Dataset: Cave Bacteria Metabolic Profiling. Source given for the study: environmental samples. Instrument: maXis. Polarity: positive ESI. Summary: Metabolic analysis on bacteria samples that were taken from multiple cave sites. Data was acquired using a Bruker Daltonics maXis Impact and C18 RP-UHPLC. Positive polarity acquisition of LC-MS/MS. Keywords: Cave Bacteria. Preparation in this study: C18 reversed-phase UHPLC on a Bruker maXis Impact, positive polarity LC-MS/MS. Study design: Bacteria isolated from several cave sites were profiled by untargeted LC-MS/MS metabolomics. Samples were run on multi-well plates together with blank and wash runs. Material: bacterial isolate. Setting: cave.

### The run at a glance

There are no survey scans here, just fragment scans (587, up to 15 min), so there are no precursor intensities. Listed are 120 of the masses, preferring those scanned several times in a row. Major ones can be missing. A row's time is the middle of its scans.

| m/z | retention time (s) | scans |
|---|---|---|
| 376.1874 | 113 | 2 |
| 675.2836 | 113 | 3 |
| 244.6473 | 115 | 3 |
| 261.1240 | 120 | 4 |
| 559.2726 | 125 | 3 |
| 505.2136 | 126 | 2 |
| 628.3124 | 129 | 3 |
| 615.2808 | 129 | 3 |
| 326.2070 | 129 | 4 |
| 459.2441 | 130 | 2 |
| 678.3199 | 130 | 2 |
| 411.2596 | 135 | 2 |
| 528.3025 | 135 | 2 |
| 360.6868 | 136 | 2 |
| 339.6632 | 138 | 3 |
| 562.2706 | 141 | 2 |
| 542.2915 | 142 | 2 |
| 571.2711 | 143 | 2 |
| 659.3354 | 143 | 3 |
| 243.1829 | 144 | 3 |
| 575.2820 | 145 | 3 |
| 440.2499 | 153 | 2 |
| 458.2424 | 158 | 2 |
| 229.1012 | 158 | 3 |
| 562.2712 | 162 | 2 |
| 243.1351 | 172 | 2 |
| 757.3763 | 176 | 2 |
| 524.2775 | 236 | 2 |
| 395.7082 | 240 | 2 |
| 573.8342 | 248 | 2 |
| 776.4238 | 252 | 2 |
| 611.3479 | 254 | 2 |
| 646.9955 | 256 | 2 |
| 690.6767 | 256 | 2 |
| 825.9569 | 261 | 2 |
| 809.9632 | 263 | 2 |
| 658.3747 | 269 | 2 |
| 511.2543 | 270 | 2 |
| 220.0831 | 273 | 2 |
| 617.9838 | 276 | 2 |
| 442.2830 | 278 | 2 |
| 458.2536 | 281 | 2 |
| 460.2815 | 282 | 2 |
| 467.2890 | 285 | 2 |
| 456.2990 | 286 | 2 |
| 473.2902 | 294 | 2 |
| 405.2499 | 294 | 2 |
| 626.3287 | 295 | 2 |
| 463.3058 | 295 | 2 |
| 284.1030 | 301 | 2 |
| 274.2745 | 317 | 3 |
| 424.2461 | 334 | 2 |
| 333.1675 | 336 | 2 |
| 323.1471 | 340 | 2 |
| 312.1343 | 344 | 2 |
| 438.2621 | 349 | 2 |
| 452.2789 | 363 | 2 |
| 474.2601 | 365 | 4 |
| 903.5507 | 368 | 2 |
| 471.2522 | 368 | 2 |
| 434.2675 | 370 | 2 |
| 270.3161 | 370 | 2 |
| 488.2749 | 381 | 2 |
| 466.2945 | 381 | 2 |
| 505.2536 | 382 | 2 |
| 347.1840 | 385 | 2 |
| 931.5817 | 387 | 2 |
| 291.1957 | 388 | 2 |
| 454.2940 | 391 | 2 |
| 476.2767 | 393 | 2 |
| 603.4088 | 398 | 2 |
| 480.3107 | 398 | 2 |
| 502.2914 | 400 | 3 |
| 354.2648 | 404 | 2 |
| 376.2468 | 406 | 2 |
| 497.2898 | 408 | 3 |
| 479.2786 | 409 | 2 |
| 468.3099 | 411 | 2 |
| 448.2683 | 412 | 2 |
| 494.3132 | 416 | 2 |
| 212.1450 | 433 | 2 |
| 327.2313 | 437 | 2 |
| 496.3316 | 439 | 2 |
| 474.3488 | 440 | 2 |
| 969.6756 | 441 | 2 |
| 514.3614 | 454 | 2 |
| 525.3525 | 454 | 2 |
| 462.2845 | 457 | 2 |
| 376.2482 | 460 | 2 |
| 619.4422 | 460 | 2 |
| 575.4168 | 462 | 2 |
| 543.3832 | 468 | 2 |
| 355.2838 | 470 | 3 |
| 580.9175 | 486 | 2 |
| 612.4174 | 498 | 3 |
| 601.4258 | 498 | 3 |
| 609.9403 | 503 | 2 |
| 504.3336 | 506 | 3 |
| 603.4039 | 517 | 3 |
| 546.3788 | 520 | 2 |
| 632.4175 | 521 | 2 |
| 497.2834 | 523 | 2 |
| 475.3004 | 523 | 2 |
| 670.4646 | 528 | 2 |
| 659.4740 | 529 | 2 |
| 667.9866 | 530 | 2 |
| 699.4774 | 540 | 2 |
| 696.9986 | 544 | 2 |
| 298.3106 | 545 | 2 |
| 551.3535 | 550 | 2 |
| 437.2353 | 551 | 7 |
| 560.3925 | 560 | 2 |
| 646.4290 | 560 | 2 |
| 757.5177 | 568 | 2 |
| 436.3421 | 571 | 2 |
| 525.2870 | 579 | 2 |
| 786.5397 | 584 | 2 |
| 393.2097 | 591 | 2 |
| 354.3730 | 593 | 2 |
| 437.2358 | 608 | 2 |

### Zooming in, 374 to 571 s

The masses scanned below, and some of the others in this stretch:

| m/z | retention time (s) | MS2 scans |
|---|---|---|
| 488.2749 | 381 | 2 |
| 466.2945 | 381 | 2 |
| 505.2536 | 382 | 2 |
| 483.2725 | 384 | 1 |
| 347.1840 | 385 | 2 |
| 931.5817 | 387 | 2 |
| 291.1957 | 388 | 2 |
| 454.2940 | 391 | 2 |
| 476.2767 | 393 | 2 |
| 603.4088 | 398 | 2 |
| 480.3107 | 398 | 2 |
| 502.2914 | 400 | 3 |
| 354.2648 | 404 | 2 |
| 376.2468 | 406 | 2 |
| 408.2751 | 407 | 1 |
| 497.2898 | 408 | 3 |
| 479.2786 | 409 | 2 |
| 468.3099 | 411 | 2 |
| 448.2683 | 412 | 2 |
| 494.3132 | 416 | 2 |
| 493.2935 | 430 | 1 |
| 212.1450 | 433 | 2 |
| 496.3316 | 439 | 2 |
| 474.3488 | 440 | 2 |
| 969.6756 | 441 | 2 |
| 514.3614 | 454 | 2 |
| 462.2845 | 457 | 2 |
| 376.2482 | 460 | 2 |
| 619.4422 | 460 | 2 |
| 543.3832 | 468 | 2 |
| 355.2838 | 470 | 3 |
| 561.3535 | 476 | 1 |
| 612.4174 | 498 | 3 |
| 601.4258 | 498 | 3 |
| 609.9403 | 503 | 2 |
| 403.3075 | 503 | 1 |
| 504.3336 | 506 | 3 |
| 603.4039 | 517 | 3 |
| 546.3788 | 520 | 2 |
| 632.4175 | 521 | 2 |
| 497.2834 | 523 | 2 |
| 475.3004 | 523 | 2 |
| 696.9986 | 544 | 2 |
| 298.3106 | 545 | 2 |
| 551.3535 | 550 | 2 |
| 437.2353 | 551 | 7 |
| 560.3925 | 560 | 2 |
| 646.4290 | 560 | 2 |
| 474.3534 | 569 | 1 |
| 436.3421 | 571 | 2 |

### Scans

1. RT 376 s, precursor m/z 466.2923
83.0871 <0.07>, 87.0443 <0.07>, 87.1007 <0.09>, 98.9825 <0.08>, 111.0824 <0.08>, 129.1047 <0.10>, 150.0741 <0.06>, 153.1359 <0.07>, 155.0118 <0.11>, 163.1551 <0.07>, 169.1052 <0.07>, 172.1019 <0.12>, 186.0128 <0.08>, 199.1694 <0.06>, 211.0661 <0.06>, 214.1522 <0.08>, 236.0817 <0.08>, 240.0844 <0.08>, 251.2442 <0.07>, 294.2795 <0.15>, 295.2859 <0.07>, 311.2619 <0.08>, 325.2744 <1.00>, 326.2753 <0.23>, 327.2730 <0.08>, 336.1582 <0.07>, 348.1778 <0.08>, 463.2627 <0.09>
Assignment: [M+H]+ of LPE 17:1, C22H44NO7P (rule-based lipid annotation).
Fragment ions: 83.0871: C6H11+ | 87.0443: C4H7O2+ | 98.9825: H4O4P+ | 111.0824: C7H11O+ | 199.1694: C12H23O2+ | 294.2795: C19H36NO+ loss of C3H9O6P | 311.2619: C19H35O3+ loss of C3H10NO4P | 325.2744: C20H37O3+ loss of C2H8NO4P | 336.1582: C14H27NO6P+ loss of C8H18O

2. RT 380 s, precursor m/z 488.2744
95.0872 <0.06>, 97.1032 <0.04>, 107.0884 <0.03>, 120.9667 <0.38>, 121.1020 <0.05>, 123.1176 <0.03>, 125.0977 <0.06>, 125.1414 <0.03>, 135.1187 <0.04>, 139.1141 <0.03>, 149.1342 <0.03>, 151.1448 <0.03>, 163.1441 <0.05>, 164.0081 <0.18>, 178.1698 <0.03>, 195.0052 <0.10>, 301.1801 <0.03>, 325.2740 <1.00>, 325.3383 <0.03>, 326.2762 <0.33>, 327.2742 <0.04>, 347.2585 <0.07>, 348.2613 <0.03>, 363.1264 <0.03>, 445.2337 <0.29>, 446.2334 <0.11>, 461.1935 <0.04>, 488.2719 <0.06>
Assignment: Comes out with scan 1, and the two masses fit one molecule, C22H44NO7P, as [M+H]+ there and [M+Na]+ here. So this ion is probably C22H44NNaO7P+.
Fragment ions: 95.0872: C7H11+ | 121.1020: C9H13+ | 125.0977: C8H13O+ | 135.1187: C10H15+ | 164.0081: C2H8NNaO4P+ | 445.2337: C20H39NaO7P+ loss of C2H5N | 446.2334: C19H38NNaO7P+ loss of C3H6 | 488.2719: C22H44NNaO7P+ (precursor)

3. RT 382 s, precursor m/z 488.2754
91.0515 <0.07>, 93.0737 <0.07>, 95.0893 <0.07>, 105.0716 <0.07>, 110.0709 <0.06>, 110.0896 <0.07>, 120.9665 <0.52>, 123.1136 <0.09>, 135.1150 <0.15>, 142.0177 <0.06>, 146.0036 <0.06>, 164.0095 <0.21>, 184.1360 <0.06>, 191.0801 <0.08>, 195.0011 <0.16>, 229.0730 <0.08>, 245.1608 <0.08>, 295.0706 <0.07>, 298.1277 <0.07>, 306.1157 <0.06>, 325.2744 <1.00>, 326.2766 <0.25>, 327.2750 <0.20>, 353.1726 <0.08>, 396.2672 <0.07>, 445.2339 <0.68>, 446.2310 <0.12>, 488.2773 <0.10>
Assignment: Appears at about the same time as scan 1, and together they fit one molecule, C22H44NO7P, as [M+H]+ there and [M+Na]+ here. That would make the ion C22H44NNaO7P+.
Fragment ions: 105.0716: C8H9+ | 191.0801: C6H17NaO3P+ | 445.2339: C20H39NaO7P+ loss of C2H5N | 446.2310: C19H38NNaO7P+ loss of C3H6 | 488.2773: C22H44NNaO7P+ (precursor)

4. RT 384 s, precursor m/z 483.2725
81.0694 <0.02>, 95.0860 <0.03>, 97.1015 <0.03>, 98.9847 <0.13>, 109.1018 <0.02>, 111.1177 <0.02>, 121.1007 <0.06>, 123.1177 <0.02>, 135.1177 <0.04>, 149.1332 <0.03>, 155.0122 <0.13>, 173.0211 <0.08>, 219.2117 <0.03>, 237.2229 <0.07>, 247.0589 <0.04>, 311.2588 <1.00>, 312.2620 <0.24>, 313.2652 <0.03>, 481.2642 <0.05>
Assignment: Likely formula C22H43O9P ([M+H]+, ion C22H44O9P+). (p = 0.96).
Fragment ions: 98.9847: H4O4P+ | 121.1007: C9H13+ | 173.0211: C3H10O6P+ | 237.2229: C16H29O+ | 311.2588: C19H35O3+ loss of C3H9O6P

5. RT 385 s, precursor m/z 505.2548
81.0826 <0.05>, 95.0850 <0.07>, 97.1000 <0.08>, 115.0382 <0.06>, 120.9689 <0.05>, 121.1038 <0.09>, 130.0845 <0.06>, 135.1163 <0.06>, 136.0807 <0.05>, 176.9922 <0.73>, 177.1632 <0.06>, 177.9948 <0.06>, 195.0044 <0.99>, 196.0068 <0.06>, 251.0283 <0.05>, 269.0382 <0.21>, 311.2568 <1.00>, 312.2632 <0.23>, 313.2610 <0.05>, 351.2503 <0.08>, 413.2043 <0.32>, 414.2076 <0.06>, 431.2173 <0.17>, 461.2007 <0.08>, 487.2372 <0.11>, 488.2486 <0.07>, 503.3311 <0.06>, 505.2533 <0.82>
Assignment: Comes out with scan 4, and together they fit one molecule, C22H43O9P, as [M+H]+ there and [M+Na]+ here. [M+Na]+ of LPG 16:1, C22H43O9P. (p = 0.94).
Fragment ions: 97.1000: C7H13+ | 120.9689: C2H2O4P+ | 176.9922: C3H7NaO5P+ | 505.2533: C22H43NaO9P+ (precursor)

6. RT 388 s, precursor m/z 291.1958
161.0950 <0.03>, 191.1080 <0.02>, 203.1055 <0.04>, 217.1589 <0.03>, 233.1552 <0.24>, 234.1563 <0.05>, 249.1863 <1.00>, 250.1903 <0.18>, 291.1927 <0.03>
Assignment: Ion formula C18H27O3+; adduct and structure open. (p = 1.00).
Fragment ions: 233.1552: C15H21O2+ loss of C3H6O | 249.1863: C16H25O2+ loss of C2H2O | 291.1927: C18H27O3+ (precursor)
Structure candidates, most likely first: COC(=O)CC(O)c1cc(C(C)(C)C)c(O)c(C(C)(C)C)c1 as [M+H-H2O]+, p=8% | 1-(3,5-ditert-butyl-4-hydroxyphenyl)butane-1,3-dione, CC(=O)CC(=O)c1cc(C(C)(C)C)c(O)c(C(C)(C)C)c1 as [M+H]+, p=5% | not listed, p=87%

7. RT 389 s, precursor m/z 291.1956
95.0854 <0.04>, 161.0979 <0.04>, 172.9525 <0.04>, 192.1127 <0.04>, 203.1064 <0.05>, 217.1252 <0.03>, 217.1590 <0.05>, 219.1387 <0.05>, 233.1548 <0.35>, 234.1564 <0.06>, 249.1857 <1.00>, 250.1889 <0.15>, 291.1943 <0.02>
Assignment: Ion formula C18H27O3+; adduct and structure open. (p = 1.00).
Fragment ions: 203.1064: C13H15O2+ loss of C5H12O | 217.1590: C15H21O+ loss of C3H6O2 | 219.1387: C14H19O2+ loss of C4H8O | 233.1548: C15H21O2+ loss of C3H6O | 249.1857: C16H25O2+ loss of C2H2O | 291.1943: C18H27O3+ (precursor)
Structure candidates, most likely first: COC(=O)CC(O)c1cc(C(C)(C)C)c(O)c(C(C)(C)C)c1 as [M+H-H2O]+, p=8% | 1-(3,5-ditert-butyl-4-hydroxyphenyl)butane-1,3-dione, CC(=O)CC(=O)c1cc(C(C)(C)C)c(O)c(C(C)(C)C)c1 as [M+H]+, p=5% | not listed, p=87%

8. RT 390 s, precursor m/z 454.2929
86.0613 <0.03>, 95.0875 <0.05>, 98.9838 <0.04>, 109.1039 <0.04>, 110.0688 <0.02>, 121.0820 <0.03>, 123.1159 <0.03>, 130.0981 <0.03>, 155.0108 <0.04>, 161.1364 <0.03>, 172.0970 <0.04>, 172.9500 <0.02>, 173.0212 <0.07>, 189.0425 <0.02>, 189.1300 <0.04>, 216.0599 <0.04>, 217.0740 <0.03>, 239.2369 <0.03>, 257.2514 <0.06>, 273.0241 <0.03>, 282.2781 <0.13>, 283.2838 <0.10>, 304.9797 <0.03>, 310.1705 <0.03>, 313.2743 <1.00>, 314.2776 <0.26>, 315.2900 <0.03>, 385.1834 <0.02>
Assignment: lysophosphatidylethanolamine; LPE 16:0; C21H44NO7P; [M+H]+.
Fragment ions: 95.0875: C7H11+ | 98.9838: H4O4P+ | 172.0970: C8H14NO3+ | 173.0212: C3H10O6P+ | 282.2781: C18H36NO+ loss of C3H9O6P | 313.2743: C19H37O3+ loss of C2H8NO4P

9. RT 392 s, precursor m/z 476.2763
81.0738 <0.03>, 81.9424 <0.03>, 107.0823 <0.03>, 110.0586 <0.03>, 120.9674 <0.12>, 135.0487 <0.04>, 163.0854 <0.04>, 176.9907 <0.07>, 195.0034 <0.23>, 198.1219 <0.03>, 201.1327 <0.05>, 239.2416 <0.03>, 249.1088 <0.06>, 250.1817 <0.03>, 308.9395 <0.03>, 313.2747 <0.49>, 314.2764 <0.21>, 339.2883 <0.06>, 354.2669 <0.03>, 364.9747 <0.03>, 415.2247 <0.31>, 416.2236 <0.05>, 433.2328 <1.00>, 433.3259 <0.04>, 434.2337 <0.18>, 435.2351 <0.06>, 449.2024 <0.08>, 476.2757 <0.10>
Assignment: Comes out with scan 8, and together they fit one molecule, C21H44NO7P, as [M+H]+ there and [M+Na]+ here. [M+Na]+ of C21H44NO7P. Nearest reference: LPE 16:0; the fit is partial.
Fragment ions: 120.9674: C2H2O4P+ | 313.2747: C19H37O3+ loss of C2H7NNaO4P | 415.2247: C19H37NaO6P+ loss of C2H7NO | 433.2328: C19H39NaO7P+ loss of C2H5N | 476.2757: C21H44NNaO7P+ (precursor)

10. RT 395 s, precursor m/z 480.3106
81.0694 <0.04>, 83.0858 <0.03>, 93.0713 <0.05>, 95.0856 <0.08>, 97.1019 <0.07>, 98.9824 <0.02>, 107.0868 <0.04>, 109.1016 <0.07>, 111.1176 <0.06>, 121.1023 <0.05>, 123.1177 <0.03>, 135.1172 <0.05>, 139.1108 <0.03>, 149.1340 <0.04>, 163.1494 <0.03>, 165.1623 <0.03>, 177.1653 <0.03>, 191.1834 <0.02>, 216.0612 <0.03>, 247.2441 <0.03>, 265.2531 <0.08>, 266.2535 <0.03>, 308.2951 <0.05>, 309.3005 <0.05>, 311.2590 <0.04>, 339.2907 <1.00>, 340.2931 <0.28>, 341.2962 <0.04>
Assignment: LPE 18:1, C23H46NO7P, [M+H]+; lysophosphatidylethanolamine by its class-specific fragments.
Fragment ions: 81.0694: C6H9+ | 93.0713: C7H9+ | 95.0856: C7H11+ | 97.1019: C7H13+ | 107.0868: C8H11+ | 109.1016: C8H13+ | 111.1176: C8H15+ | 121.1023: C9H13+ | 135.1172: C10H15+ | 149.1340: C11H17+ | 265.2531: C18H33O+ | 308.2951: C20H38NO+ loss of C3H9O6P | 311.2590: C19H35O3+ loss of C4H12NO4P | 339.2907: C21H39O3+ loss of C2H8NO4P

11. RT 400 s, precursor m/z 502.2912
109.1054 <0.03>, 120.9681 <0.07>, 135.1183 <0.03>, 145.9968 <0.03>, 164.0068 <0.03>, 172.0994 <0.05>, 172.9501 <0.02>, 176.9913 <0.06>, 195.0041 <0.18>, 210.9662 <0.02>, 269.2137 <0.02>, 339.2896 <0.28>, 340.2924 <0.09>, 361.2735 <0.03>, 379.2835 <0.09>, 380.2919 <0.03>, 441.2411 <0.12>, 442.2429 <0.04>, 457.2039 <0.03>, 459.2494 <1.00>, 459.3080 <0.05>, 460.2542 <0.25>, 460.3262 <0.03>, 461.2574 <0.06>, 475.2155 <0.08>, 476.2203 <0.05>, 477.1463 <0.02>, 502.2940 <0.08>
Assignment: Appears at about the same time as scan 10, and the two masses fit one molecule, C23H46NO7P, as [M+H]+ there and [M+Na]+ here. Level 3: C23H46NO7P | [M+Na]+ | LPE 18:1 or isomer.
Fragment ions: 120.9681: C2H2O4P+ | 135.1183: C10H15+ | 145.9968: C2H6NNaO3P+ | 164.0068: C2H8NNaO4P+ | 176.9913: C3H7NaO5P+ | 361.2735: C21H38NaO3+ loss of C2H8NO4P | 379.2835: C21H40NaO4+ loss of C2H6NO3P | 380.2919: C19H43NO4P+ loss of C4H3NaO3 | 441.2411: C21H39NaO6P+ loss of C2H7NO | 459.2494: C21H41NaO7P+ loss of C2H5N | 502.2940: C23H46NNaO7P+ (precursor)

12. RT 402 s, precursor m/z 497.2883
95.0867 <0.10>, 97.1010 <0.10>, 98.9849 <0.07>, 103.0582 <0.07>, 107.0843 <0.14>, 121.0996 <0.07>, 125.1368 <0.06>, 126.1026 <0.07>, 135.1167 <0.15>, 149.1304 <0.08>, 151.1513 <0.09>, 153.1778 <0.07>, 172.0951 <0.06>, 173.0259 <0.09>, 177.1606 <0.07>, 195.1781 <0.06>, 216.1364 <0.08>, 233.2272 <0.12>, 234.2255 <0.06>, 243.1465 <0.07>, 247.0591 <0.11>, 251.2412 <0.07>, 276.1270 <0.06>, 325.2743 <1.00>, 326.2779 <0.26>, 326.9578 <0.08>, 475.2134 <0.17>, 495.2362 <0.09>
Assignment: A weak lead: LPG 17:1, C23H45O9P, [M+H]+. (p = 0.65).
Fragment ions: 95.0867: C7H11+ | 97.1010: C7H13+ | 98.9849: H4O4P+ | 107.0843: C8H11+ | 121.0996: C9H13+ | 135.1167: C10H15+ | 233.2272: C17H29+ | 325.2743: C20H37O3+ loss of C3H9O6P

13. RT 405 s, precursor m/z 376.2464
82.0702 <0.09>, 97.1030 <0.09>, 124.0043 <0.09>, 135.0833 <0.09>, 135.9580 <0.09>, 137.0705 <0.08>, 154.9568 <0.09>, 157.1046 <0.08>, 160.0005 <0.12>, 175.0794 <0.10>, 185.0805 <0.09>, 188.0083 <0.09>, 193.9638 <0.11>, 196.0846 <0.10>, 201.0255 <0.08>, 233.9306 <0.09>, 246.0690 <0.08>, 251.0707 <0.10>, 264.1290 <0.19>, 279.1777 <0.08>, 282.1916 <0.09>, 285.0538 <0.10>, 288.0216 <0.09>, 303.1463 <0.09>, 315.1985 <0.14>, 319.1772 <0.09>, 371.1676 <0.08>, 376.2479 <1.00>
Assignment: Ion formula C20H35NNaO4+; adduct and structure open. This ion alone may not settle the call.

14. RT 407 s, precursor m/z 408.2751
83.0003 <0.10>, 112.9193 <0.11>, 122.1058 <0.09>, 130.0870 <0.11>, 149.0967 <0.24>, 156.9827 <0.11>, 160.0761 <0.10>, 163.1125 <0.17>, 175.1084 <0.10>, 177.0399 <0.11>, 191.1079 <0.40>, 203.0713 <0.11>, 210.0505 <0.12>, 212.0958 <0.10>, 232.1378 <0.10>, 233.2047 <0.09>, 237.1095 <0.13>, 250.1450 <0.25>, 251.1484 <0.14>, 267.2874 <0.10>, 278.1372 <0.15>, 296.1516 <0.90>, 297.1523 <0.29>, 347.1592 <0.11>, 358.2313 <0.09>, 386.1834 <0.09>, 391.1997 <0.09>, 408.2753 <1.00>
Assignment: Likely formula C23H37NO5 ([M+H]+, ion C23H38NO5+). (p = 0.78).
Fragment ions: 130.0870: C6H12NO2+ | 149.0967: C10H13O+ | 160.0761: C10H10NO+ | 163.1125: C11H15O+ | 191.1079: C12H15O2+ | 203.0713: C12H11O3+ | 237.1095: C13H17O4+ loss of C10H21NO | 250.1450: C14H20NO3+ loss of C9H18O2 | 278.1372: C15H20NO4+ loss of C8H18O | 296.1516: C15H22NO5+ loss of C8H16 | 408.2753: C23H38NO5+ (precursor)
Structure candidates for C23H37NO5 [M+H]+, most likely first: CCCCCCCCOC(=O)Nc1cc(C(C)(C)C)c(O)c(C(C)(C)C(=O)O)c1 (in silico), p=15% | CC(=O)NC1C=C(C(C)(C)C)C(C(=O)OC(C)(C)C)=C(C(=O)OC(C)(C)C)C1C, p=3% | not listed, p=82%

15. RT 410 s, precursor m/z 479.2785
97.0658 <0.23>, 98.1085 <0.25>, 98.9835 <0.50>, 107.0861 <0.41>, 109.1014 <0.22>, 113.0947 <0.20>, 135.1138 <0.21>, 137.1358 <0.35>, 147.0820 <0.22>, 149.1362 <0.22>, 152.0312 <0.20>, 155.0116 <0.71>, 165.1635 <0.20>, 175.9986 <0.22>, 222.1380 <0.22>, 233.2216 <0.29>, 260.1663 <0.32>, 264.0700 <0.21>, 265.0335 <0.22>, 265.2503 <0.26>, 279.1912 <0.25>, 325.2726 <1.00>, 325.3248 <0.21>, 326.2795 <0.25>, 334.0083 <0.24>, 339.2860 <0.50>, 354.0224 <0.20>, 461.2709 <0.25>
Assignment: A weak lead: LPG 17:1, C23H45O9P, [M+H-H2O]+. This ion alone may not settle the call. (p = 0.53).
Fragment ions: 97.0658: C6H9O+ | 98.9835: H4O4P+ | 107.0861: C8H11+ | 109.1014: C8H13+ | 113.0947: C7H13O+ | 147.0820: C10H11O+ | 165.1635: C12H21+ | 265.2503: C18H33O+ | 325.2726: C20H37O3+ loss of C3H7O5P | 339.2860: C21H39O3+ loss of C2H5O5P | 461.2709: C23H42O7P+ loss of H2O

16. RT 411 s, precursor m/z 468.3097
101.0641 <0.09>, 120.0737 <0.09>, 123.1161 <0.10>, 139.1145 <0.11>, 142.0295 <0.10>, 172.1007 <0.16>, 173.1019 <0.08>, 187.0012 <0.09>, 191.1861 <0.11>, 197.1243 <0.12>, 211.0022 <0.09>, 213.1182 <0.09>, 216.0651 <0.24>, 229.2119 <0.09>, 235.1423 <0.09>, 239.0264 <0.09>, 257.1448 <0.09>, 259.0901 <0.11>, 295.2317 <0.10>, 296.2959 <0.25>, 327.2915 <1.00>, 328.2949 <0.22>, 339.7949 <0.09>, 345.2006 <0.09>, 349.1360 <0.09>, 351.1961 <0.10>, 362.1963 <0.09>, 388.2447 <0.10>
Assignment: Level 3: LPE 17:0 | C22H46NO7P | [M+H]+.
Fragment ions: 123.1161: C9H15+ | 296.2959: C19H38NO+ loss of C3H9O6P | 327.2915: C20H39O3+ loss of C2H8NO4P | 345.2006: C14H34O7P+ loss of C8H13N | 388.2447: C16H39NO7P+ loss of C6H8

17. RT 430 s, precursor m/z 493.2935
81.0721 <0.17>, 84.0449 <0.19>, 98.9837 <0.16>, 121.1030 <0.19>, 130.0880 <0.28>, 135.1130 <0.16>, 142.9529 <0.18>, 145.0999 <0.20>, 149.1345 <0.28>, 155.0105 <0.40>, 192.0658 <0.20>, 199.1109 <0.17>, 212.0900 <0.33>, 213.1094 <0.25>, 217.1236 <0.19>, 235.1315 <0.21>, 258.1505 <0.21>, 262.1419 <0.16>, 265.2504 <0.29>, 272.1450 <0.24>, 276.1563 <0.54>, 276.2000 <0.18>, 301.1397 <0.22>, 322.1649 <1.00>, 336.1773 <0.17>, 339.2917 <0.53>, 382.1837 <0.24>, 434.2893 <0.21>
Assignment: Low-mass fragments fit 130.0880 C6H12NO2+, 121.1030 C9H13+. No formula scored well. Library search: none.

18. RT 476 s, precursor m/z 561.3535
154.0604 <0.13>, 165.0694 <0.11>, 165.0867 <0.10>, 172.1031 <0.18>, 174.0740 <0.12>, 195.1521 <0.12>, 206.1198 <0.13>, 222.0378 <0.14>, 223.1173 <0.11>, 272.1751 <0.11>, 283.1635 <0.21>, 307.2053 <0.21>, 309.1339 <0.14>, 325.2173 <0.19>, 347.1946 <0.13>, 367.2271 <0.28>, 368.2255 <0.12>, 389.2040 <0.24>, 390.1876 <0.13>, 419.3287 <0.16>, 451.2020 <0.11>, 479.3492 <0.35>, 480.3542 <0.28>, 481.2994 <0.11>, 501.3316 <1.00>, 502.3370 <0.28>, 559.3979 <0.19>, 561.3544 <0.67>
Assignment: Neutral losses: C2H4O2 to 501.3316. No formula scored well. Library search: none.

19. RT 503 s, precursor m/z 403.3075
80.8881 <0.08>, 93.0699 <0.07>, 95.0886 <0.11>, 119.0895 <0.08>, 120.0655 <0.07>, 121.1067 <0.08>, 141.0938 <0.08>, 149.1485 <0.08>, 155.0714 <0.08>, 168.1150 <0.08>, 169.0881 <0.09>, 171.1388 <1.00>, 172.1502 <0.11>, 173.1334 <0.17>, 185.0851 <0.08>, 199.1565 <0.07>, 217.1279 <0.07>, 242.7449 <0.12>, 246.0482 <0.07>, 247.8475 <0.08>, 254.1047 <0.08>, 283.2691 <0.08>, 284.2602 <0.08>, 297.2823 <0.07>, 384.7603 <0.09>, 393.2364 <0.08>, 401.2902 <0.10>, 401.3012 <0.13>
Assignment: Tentative formulas, best first: C22H43O6+, score 0.09. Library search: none.

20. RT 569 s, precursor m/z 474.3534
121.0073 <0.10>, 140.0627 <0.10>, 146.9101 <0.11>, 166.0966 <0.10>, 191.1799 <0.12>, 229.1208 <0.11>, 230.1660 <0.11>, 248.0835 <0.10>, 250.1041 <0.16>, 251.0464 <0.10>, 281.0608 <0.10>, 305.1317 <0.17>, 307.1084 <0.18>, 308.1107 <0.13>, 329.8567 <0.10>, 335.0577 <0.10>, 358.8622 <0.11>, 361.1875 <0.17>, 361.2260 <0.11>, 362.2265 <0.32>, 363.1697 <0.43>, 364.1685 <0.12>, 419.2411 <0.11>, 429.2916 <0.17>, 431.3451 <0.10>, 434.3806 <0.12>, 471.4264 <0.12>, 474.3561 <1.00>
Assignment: Neutral losses: HNCO to 431.3451. No formula scored well. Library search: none.

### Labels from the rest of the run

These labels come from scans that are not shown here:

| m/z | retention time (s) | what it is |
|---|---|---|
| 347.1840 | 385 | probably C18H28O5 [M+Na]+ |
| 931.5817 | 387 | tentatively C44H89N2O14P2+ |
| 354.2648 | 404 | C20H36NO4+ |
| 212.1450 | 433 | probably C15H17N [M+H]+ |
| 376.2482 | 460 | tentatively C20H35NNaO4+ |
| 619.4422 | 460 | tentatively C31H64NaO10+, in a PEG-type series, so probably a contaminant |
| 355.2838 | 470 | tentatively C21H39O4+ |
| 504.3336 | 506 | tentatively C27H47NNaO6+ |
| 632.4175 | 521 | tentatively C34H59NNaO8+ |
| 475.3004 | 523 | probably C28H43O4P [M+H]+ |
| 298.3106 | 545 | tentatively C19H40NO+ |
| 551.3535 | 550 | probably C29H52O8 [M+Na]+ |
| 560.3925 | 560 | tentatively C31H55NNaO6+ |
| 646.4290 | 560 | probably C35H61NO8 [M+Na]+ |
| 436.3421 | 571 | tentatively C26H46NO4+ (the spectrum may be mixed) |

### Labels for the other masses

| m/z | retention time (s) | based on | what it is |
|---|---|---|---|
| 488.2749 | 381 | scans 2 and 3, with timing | probably [M+Na]+ of the molecule that gives 466.2945 (LPE 17:1) |
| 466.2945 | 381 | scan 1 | LPE 17:1, C22H44NO7P [M+H]+ |
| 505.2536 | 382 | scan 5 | LPG 16:1, C22H43O9P [M+Na]+ |
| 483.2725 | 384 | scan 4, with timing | probably [M+H]+ of the molecule that gives 505.2536 (LPG 16:1) |
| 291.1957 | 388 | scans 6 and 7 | C18H27O3+ |
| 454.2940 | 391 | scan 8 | LPE 16:0, C21H44NO7P [M+H]+ |
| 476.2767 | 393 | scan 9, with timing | probably [M+Na]+ of the molecule that gives 454.2940 (LPE 16:0) |
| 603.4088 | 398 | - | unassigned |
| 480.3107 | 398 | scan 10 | LPE 18:1, C23H46NO7P [M+H]+ |
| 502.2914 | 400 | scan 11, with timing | probably [M+Na]+ of the molecule that gives 480.3107 (LPE 18:1) |
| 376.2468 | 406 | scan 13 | probably C20H35NNaO4+ |
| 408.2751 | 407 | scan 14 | probably C23H37NO5 [M+H]+ |
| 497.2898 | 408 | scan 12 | tentatively LPG 17:1, C23H45O9P [M+H]+ |
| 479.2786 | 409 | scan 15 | tentatively LPG 17:1, C23H45O9P [M+H-H2O]+ |
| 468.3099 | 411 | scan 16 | LPE 17:0, C22H46NO7P [M+H]+ |
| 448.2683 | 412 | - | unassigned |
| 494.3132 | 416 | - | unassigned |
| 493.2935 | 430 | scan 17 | unassigned |
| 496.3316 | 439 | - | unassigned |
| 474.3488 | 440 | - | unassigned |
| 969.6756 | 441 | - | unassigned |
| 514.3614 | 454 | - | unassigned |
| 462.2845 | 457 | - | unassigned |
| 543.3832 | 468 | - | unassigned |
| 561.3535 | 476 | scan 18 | unassigned |
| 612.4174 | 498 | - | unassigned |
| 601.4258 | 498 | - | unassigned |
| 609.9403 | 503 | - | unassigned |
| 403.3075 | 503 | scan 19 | unassigned |
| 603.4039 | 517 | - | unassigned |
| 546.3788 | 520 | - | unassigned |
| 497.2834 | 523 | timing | probably [M+Na]+ of the molecule that gives 475.3004 (C28H43O4P) |
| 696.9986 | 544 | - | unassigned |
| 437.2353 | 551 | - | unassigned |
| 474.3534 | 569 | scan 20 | unassigned |

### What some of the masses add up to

- At 381 s, 2 masses probably come from one molecule, LPE 17:1 (C22H44NO7P): 466.2945 [M+H]+ and 488.2749 [M+Na]+.
- At 382 s, 2 masses probably come from one molecule, LPG 16:1 (C22H43O9P): 505.2536 [M+Na]+ and 483.2725 [M+H]+.
- At 391 s, 2 masses probably come from one molecule, LPE 16:0 (C21H44NO7P): 454.2940 [M+H]+ and 476.2767 [M+Na]+.
- At 398 s, 2 masses probably come from one molecule, LPE 18:1 (C23H46NO7P): 480.3107 [M+H]+ and 502.2914 [M+Na]+.
- At 523 s, 2 masses probably come from one molecule, C28H43O4P: 475.3004 [M+H]+ and 497.2834 [M+Na]+.